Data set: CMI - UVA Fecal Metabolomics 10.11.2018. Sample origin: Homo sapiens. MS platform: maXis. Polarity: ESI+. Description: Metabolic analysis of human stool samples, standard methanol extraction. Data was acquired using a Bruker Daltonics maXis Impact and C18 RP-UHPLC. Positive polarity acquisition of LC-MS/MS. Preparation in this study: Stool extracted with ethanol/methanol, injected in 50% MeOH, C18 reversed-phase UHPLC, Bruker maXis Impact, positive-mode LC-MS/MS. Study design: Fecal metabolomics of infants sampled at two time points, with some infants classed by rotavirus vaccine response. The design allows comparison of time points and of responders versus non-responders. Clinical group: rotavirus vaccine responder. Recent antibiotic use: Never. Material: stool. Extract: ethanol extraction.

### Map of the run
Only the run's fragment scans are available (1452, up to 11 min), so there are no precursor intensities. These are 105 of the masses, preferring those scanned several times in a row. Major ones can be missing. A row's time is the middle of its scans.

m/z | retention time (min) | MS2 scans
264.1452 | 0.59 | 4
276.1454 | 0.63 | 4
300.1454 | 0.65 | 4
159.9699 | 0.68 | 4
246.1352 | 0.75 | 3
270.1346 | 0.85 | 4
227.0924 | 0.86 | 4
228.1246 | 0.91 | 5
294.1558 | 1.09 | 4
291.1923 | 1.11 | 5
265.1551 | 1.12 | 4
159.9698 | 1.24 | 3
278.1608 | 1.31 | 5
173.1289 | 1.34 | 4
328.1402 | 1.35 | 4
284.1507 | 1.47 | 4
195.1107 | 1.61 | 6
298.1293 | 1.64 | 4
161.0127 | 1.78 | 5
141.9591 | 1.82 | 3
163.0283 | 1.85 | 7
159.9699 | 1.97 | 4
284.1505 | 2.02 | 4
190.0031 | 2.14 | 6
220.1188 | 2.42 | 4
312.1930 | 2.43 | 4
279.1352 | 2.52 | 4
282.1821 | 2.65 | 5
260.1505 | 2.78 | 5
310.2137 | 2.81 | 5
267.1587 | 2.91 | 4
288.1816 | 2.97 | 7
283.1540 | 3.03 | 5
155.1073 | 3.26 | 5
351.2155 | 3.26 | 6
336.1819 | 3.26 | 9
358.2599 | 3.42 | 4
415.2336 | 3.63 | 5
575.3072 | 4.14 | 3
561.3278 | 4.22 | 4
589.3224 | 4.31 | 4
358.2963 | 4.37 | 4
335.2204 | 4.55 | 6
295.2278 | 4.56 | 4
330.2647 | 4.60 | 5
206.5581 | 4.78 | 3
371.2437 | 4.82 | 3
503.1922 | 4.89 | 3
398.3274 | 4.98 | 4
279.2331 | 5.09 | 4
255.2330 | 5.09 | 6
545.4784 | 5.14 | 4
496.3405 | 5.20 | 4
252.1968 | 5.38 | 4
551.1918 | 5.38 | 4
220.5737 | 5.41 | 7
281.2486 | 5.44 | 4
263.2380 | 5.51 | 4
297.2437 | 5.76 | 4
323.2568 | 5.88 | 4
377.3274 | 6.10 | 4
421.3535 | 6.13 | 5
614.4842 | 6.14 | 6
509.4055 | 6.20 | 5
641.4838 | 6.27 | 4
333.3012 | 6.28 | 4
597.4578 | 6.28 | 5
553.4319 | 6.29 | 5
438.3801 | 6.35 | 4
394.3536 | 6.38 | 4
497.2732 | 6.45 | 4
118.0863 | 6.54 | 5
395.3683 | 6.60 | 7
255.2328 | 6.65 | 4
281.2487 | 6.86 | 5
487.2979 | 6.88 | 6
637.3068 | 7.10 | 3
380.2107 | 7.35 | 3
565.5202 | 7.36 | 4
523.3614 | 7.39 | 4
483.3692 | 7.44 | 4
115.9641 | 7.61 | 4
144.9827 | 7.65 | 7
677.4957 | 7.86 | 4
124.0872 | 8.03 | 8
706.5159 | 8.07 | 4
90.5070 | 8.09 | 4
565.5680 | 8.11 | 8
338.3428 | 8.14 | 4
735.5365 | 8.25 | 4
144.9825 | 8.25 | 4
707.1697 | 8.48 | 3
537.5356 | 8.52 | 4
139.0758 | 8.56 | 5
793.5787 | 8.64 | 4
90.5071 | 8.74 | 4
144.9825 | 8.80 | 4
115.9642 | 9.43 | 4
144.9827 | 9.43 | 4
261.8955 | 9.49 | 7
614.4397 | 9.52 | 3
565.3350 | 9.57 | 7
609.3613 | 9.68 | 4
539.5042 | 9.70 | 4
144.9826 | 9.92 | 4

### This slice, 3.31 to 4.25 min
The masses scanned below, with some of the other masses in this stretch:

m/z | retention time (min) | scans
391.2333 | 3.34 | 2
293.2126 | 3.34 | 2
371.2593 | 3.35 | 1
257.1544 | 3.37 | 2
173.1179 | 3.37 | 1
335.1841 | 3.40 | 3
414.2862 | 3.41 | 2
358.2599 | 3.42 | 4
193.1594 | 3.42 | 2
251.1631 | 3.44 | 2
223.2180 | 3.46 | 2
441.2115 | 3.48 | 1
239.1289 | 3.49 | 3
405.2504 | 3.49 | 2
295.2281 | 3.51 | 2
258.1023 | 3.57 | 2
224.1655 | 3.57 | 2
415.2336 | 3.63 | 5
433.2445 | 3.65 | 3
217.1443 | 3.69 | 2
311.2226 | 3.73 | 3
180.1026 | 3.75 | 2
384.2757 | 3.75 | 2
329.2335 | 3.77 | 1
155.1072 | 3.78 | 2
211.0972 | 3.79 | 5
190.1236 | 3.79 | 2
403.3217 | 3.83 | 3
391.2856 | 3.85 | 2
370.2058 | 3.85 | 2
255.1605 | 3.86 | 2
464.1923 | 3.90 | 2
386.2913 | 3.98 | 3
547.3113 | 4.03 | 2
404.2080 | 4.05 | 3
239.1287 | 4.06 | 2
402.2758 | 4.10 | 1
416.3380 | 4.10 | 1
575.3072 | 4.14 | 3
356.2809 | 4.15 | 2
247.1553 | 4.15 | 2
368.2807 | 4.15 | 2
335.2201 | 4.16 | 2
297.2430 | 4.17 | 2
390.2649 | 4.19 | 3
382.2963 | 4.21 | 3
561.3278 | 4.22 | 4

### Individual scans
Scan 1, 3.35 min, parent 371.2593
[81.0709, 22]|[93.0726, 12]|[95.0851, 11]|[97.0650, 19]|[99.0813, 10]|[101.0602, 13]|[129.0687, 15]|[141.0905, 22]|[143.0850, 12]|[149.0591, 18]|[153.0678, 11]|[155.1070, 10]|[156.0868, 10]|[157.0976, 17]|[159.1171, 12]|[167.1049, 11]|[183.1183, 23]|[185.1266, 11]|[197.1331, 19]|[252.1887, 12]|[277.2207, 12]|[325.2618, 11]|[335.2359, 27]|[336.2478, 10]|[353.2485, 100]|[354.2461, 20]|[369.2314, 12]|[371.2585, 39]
Ion formula C24H35O3+; adduct and structure open.
Annotated peaks: 81.0709: C6H9+; 95.0851: C7H11+; 97.0650: C6H9O+; 99.0813: C6H11O+; 101.0602: C5H9O2+; 141.0905: C8H13O2+; 143.0850: C11H11+; 155.1070: C9H15O2+; 159.1171: C12H15+; 183.1183: C14H15+ (C10H20O3 lost); 197.1331: C15H17+ (C9H18O3 lost); 252.1887: C19H24+•; 353.2485: C24H33O2+ (H2O lost); 371.2585: C24H35O3+ precursor

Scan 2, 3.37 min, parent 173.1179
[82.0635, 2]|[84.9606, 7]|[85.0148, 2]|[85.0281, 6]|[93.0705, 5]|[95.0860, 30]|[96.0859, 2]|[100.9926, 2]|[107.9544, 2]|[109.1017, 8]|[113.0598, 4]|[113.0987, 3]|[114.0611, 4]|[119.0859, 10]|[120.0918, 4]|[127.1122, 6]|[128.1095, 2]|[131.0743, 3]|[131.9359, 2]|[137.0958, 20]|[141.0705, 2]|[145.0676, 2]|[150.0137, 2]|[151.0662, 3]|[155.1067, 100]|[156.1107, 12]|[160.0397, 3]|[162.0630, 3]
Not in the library, but it fragments like delta-Decalactone (CCCCCC1CCCC(=O)O1) offset by +1.9793 = +O -CH2. That gives C9H16O3 ([M+H]+). The link is tentative.
Annotated peaks: 93.0705: C7H9+; 95.0860: C7H11+ (C2H6O3 lost); 109.1017: C8H13+ (CH2O2 + H2O lost); 127.1122: C8H15O+ (CH2O2 lost); 137.0958: C9H13O+ (2 H2O lost); 155.1067: C9H15O2+ (H2O lost)

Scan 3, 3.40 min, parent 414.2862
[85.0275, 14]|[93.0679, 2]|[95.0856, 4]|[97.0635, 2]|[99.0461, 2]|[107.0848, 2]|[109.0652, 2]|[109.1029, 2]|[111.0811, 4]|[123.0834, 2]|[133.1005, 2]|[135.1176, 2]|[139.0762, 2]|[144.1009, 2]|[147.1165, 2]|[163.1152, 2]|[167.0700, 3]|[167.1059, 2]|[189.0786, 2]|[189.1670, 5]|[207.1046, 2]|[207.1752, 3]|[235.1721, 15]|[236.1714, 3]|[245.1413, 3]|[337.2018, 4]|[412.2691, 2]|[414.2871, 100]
Lipid: CAR 15:2;O2 (C22H39NO6, [M+H]+).
Annotated peaks: 95.0856: C7H11+; 107.0848: C8H11+; 109.0652: C7H9O+; 111.0811: C7H11O+; 135.1176: C10H15+; 139.0762: C8H11O2+; 147.1165: C11H15+; 167.0700: C9H11O3+; 189.0786: C11H11NO2+•; 207.1046: C15H13N+•; 207.1752: C14H23O+; 337.2018: C19H29O5+; 414.2871: C22H40NO6+ precursor

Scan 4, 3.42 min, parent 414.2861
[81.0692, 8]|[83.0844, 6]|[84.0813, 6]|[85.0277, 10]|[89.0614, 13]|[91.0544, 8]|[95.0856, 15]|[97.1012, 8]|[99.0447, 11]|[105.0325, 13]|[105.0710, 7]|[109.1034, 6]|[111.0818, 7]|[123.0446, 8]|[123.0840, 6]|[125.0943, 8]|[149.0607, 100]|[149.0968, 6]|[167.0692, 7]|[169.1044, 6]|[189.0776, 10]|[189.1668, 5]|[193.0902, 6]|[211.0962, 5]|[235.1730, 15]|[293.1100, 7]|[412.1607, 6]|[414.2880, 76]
Ion formula probably C22H40NO6+.
Annotated peaks: 81.0692: C6H9+; 84.0813: C5H10N+; 85.0277: C4H5O2+; 91.0544: C7H7+; 95.0856: C7H11+; 97.1012: C7H13+; 99.0447: C5H7O2+; 105.0710: C8H9+; 123.0446: C7H7O2+; 149.0607: C9H9O2+; 149.0968: C10H13O+; 211.0962: C11H15O4+; 414.2880: C22H40NO6+ precursor

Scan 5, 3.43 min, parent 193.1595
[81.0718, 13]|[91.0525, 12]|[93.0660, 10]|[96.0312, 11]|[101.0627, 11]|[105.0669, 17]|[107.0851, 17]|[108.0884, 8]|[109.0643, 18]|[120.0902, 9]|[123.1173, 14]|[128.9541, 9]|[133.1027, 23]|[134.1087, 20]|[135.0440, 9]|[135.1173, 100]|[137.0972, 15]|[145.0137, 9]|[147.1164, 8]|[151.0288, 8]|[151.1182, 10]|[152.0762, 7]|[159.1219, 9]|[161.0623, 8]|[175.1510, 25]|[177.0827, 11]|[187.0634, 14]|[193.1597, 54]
Ion formula C13H21O+; adduct and structure open.
Structure candidates for C13H20O [M+H]+, most likely first: Ionone, CC(=O)C=CC1C(C)=CCCC1(C)C 15%; 4-(6,6-dimethyl-2-bicyclo[3.1.1]hept-2-enyl)butan-2-one, CC(=O)CCC1=CCC2CC1C2(C)C 13%; beta-ionone, CC(=O)C=CC1=C(C)CCCC1(C)C 12%; gamma-ionone, C=C1CCCC(C)(C)C1C=CC(C)=O 8%; CC(=O)CCC1=C(C)C=CCC1(C)C 5%; none of these 47%
Annotated peaks: 107.0851: C8H11+ (C5H10O lost); 109.0643: C7H9O+ (C6H12 lost); 123.1173: C9H15+ (C4H6O lost); 134.1087: C10H14+•; 135.1173: C10H15+ (C3H6O lost); 137.0972: C9H13O+ (C4H8 lost); 147.1164: C11H15+ (C2H6O lost); 193.1597: C13H21O+ precursor

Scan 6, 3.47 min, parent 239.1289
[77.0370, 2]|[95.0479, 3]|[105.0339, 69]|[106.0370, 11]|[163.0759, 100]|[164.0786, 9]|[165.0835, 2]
Likely formula C13H18O4 ([M+H]+, ion C13H19O4+).
Annotated peaks: 105.0339: C7H5O+ (C6H14O3 lost); 163.0759: C10H11O2+ (C3H8O2 lost)

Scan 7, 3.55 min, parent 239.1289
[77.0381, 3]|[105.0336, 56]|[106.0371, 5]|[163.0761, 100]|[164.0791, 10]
Likely formula C13H18O4 ([M+H]+, ion C13H19O4+). Likely class: Benzene and substituted derivatives.
Annotated peaks: 105.0336: C7H5O+ (C6H14O3 lost); 163.0761: C10H11O2+ (C3H8O2 lost)

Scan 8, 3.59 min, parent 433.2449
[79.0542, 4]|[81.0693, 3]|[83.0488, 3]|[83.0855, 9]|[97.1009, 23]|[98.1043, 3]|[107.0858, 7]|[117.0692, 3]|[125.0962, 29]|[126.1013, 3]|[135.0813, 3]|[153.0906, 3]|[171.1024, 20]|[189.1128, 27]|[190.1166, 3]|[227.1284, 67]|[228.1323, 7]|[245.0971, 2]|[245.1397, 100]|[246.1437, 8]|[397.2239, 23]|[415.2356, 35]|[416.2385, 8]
Ion formula probably C21H37O9+.
Annotated peaks: 83.0855: C6H11+; 97.1009: C7H13+; 107.0858: C8H11+; 125.0962: C8H13O+; 171.1024: C9H15O3+; 189.1128: C9H17O4+; 227.1284: C12H19O4+; 245.1397: C12H21O5+ (C9H16O4 lost); 397.2239: C21H33O7+ (2 H2O lost)

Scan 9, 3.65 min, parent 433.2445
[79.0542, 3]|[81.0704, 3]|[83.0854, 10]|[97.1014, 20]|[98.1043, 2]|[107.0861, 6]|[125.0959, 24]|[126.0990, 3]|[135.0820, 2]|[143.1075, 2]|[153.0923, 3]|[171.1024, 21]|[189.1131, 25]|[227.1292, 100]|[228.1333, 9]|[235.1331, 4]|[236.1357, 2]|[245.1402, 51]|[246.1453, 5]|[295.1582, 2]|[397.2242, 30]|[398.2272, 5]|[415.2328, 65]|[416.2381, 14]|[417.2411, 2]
Ion formula probably C21H37O9+.
Annotated peaks: 83.0854: C6H11+; 97.1014: C7H13+; 107.0861: C8H11+; 125.0959: C8H13O+; 171.1024: C9H15O3+; 189.1131: C9H17O4+; 227.1292: C12H19O4+; 235.1331: C14H19O3+; 397.2242: C21H33O7+ (2 H2O lost); 415.2328: C21H35O8+ (H2O lost)

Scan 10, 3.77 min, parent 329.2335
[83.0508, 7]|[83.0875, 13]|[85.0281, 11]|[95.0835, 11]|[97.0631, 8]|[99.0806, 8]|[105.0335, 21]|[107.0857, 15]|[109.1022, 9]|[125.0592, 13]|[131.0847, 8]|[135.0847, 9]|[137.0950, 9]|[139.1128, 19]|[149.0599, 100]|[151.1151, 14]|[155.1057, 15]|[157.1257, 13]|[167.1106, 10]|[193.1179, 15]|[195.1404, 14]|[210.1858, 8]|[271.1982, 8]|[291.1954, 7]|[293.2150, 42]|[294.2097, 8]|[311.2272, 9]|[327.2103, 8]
Ion formula C18H33O5+; adduct and structure open.
Structure candidates for C18H32O5 [M+H]+, most likely first: CCCCCC1CCCCCC(O)CC(O)C(O)C=CC(=O)O1 17%; none of these 83%
Annotated peaks: 85.0281: C4H5O2+; 99.0806: C6H11O+; 105.0335: C7H5O+; 107.0857: C8H11+; 109.1022: C8H13+; 125.0592: C7H9O2+; 139.1128: C9H15O+ (C9H18O4 lost); 149.0599: C9H9O2+

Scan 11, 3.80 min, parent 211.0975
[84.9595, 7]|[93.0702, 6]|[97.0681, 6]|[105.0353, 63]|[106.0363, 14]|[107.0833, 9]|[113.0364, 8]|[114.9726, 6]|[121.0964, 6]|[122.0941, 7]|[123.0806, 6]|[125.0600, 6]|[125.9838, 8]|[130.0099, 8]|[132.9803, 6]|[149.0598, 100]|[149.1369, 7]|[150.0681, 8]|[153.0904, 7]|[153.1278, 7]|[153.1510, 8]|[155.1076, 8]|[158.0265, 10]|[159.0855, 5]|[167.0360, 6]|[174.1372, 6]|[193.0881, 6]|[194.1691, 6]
Ion formula C11H15O4+; adduct and structure open.
Structure candidates for C11H14O4 [M+H]+, most likely first: 2-(2-Hydroxyethoxy)ethyl benzoate, O=C(OCCOCCO)c1ccccc1 13%; 3-(2,3-dihydro-1,4-benzodioxin-6-yl)propane-1,1-diol, OC(O)CCc1ccc2c(c1)OCCO2 3%; none of these 84%
Annotated peaks: 93.0702: C7H9+ (C4H6O4 lost); 123.0806: C8H11O+ (C3H4O3 lost); 125.0600: C7H9O2+ (C4H6O2 lost); 149.0598: C9H9O2+ (C2H6O2 lost); 153.0904: C9H13O2+ (C2H2O2 lost); 155.1076: C9H15O2+ (C2O2 lost)

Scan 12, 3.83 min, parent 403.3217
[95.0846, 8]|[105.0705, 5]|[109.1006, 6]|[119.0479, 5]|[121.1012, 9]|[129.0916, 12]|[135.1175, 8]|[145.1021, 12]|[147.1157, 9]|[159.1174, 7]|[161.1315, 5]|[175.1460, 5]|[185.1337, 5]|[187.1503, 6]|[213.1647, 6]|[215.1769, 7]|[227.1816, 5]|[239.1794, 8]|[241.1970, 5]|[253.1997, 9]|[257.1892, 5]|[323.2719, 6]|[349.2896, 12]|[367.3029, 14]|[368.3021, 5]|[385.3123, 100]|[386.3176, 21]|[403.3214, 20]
Ion formula C26H43O3+; adduct and structure open.
Annotated peaks: 105.0705: C8H9+; 109.1006: C8H13+; 121.1012: C9H13+; 129.0916: C7H13O2+; 135.1175: C10H15+; 145.1021: C11H13+; 159.1174: C12H15+; 185.1337: C14H17+; 213.1647: C16H21+ (C10H22O3 lost); 349.2896: C26H37+ (3 H2O lost); 385.3123: C26H41O2+ (H2O lost); 403.3214: C26H43O3+ precursor

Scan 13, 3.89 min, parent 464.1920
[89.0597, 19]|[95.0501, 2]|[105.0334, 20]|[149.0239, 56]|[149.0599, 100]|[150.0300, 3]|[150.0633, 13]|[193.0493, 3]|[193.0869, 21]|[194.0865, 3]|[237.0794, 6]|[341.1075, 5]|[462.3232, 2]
Likely formula C23H26O9 ([M+NH4]+, ion C23H30NO9+). Likely class: Benzene and substituted derivatives.
Structure candidates for C23H26O9 [M+NH4]+, most likely first: O=C(OCCOCCOC(=O)c1ccccc1C(=O)OCCOCCO)c1ccccc1 (in silico) 23%; none of these 77%
Annotated peaks: 89.0597: C4H9O2+; 105.0334: C7H5O+; 149.0239: C8H5O3+; 149.0599: C9H9O2+; 193.0869: C11H13O3+

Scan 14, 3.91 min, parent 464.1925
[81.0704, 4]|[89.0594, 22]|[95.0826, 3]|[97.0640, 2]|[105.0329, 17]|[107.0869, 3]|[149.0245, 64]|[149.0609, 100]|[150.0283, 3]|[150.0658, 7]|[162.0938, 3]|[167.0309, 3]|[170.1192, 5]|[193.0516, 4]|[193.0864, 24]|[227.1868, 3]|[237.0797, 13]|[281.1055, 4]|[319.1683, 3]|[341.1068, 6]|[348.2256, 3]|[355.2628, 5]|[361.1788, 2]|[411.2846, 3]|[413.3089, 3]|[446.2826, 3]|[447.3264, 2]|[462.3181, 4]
Likely formula C23H26O9 ([M+NH4]+, ion C23H30NO9+). Likely class: Benzene and substituted derivatives.
Structure candidates for C23H26O9 [M+NH4]+, most likely first: O=C(OCCOCCOC(=O)c1ccccc1C(=O)OCCOCCO)c1ccccc1 (in silico) 23%; none of these 77%
Annotated peaks: 89.0594: C4H9O2+; 105.0329: C7H5O+; 149.0245: C8H5O3+; 149.0609: C9H9O2+; 193.0864: C11H13O3+; 237.0797: C15H11NO2+•

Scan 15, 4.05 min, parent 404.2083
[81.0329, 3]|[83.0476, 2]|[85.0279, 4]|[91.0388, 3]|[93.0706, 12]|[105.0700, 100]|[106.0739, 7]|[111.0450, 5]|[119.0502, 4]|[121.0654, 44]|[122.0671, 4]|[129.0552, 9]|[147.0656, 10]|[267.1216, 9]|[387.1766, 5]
Likely formula C22H26O6 ([M+NH4]+, ion C22H30NO6+).
Structure candidates for C22H26O6 [M+NH4]+, most likely first: Cc1ccc(C2OC3COC(c4ccc(C)cc4)OC3C(C(O)CO)O2)cc1 47%; Cc1ccc(C2OCC(C(O)C(O)C3COC(c4ccc(C)cc4)O3)O2)cc1 9%; Cc1ccccc1C1OC2COC(c3ccccc3C)OC2C(C(O)CO)O1 4%; Cc1ccc(C2OCC(C3OC(c4ccc(C)cc4)OC3C(O)CO)O2)cc1 3%; none of these 37%
Annotated peaks: 85.0279: C4H5O2+; 93.0706: C7H9+; 105.0700: C8H9+; 111.0450: C6H7O2+; 121.0654: C8H9O+; 129.0552: C6H9O3+; 147.0656: C6H11O4+

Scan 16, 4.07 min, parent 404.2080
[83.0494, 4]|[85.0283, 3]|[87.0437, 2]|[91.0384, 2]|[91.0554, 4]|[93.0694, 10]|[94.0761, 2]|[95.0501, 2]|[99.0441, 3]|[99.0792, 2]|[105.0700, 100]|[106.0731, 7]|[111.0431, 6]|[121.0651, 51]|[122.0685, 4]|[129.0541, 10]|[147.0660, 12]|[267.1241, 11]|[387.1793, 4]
Likely formula C22H26O6 ([M+NH4]+, ion C22H30NO6+).
Structure candidates for C22H26O6 [M+NH4]+, most likely first: Cc1ccc(C2OC3COC(c4ccc(C)cc4)OC3C(C(O)CO)O2)cc1 47%; Cc1ccc(C2OCC(C(O)C(O)C3COC(c4ccc(C)cc4)O3)O2)cc1 9%; Cc1ccccc1C1OC2COC(c3ccccc3C)OC2C(C(O)CO)O1 4%; Cc1ccc(C2OCC(C3OC(c4ccc(C)cc4)OC3C(O)CO)O2)cc1 3%; none of these 37%
Annotated peaks: 91.0554: C7H7+; 93.0694: C7H9+; 105.0700: C8H9+; 121.0651: C8H9O+; 129.0541: C6H9O3+; 147.0660: C6H11O4+; 267.1241: C14H19O5+ (C8H11NO lost)

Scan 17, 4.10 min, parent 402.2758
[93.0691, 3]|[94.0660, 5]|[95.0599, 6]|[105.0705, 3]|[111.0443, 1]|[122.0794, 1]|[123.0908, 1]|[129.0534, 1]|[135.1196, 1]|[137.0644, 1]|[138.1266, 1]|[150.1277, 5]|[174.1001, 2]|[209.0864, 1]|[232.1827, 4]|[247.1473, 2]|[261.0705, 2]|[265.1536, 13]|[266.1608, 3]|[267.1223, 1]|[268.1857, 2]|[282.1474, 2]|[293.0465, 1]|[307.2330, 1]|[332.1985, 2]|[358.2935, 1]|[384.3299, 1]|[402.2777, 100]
Small ions: 150.1277 C10H16N+, 111.0443 C6H7O2+, 105.0705 C8H9+, 94.0660 C6H8N+.

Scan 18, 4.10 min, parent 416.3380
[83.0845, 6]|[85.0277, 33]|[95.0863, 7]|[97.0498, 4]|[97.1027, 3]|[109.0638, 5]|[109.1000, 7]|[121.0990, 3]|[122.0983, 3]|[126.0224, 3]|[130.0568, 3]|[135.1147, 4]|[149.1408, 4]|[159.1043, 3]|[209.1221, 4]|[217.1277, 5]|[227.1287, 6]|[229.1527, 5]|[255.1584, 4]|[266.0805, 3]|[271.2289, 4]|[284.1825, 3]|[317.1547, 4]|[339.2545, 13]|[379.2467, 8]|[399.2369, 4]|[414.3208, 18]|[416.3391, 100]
Ion formula probably C23H46NO5+.

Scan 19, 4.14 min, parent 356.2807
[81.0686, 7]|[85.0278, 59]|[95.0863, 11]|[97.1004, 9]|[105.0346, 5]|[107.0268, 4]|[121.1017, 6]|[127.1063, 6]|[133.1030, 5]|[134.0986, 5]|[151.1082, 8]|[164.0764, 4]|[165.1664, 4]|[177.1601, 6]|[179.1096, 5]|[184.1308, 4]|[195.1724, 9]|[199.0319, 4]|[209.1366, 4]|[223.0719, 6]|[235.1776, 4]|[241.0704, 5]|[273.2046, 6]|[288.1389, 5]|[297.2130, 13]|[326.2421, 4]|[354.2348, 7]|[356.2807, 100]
Ion formula C20H38NO4+; adduct and structure open.
Annotated peaks: 85.0278: C4H5O2+; 95.0863: C7H11+; 105.0346: C7H5O+; 121.1017: C9H13+; 356.2807: C20H38NO4+ precursor

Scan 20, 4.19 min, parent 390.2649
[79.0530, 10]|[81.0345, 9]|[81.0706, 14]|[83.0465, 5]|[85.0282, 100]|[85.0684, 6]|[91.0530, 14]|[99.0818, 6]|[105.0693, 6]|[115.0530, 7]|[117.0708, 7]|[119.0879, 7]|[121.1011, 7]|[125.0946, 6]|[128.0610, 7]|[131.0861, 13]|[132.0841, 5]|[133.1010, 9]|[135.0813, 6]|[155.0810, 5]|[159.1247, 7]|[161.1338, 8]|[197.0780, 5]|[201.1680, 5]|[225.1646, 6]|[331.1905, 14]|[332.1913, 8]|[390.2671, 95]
Ion formula C23H36NO4+; adduct and structure open.
Annotated peaks: 81.0345: C5H5O+; 81.0706: C6H9+; 85.0282: C4H5O2+; 105.0693: C8H9+; 117.0708: C9H9+; 121.1011: C9H13+; 131.0861: C10H11+; 133.1010: C10H13+; 135.0813: C9H11O+; 161.1338: C12H17+; 225.1646: C17H21+ (C6H15NO4 lost); 331.1905: C20H27O4+ (C3H9N lost); 390.2671: C23H36NO4+ precursor

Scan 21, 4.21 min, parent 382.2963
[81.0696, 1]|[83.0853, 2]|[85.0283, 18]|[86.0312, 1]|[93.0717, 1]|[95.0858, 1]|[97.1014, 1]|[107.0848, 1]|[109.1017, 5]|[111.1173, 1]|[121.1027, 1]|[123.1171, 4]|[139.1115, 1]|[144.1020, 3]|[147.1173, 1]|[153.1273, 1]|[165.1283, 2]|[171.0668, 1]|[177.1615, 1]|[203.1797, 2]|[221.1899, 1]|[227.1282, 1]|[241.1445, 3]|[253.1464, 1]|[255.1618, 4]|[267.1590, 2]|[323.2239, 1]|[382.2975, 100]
acylcarnitine; CAR 15:2; C22H39NO4; [M+H]+.
Annotated peaks: 81.0696: C6H9+; 83.0853: C6H11+; 85.0283: C4H5O2+; 97.1014: C7H13+; 109.1017: C8H13+; 111.1173: C8H15+; 123.1171: C9H15+; 139.1115: C9H15O+; 144.1020: C7H14NO2+; 147.1173: C11H15+; 153.1273: C10H17O+; 165.1283: C11H17O+; 203.1797: C15H23+ (C7H17NO4 lost); 241.1445: C13H21O4+ (C9H19N lost); 267.1590: C15H23O4+ (C7H17N lost); 382.2975: C22H40NO4+ precursor

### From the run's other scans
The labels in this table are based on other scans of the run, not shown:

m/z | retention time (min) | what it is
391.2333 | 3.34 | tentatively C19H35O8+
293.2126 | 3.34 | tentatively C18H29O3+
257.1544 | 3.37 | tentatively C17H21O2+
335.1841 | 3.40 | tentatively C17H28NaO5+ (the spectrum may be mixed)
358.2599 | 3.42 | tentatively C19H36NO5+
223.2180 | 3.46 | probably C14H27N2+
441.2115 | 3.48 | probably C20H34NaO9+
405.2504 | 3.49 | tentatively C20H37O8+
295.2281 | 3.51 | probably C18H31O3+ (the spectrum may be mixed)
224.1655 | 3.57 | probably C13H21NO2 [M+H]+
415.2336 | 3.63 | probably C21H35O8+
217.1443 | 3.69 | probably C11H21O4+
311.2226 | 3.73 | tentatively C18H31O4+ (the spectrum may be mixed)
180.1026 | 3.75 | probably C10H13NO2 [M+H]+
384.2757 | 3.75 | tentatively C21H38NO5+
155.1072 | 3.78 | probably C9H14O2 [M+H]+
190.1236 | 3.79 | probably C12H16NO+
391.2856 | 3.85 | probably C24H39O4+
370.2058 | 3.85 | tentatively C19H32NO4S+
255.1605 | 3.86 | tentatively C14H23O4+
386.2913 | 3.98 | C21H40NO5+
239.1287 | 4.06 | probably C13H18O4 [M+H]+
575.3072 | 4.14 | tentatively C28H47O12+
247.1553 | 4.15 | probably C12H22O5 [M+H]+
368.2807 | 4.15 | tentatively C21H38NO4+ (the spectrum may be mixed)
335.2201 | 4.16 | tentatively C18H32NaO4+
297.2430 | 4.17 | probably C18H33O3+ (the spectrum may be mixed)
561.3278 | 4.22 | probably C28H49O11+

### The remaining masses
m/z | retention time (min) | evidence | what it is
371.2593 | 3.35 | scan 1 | C24H35O3+
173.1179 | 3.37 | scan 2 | probably C9H16O3 [M+H]+
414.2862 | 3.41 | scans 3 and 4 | CAR 15:2;O2, C22H39NO6 [M+H]+
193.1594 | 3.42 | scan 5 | C13H21O+
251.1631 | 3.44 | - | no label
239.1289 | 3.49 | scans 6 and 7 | probably C13H18O4 [M+H]+
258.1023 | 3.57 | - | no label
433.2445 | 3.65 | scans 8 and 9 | tentatively C21H37O9+
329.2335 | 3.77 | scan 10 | C18H33O5+
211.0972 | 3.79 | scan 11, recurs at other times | C11H15O4+ (perhaps background, or a peak's tail)
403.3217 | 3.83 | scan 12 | C26H43O3+
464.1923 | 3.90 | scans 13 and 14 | probably C23H26O9 [M+NH4]+
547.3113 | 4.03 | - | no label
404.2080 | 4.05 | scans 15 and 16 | probably C22H26O6 [M+NH4]+
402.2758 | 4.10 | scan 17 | no label
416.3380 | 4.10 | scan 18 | tentatively C23H46NO5+
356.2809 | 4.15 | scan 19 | C20H38NO4+
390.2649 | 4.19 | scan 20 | C23H36NO4+
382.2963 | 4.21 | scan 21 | CAR 15:2, C22H39NO4 [M+H]+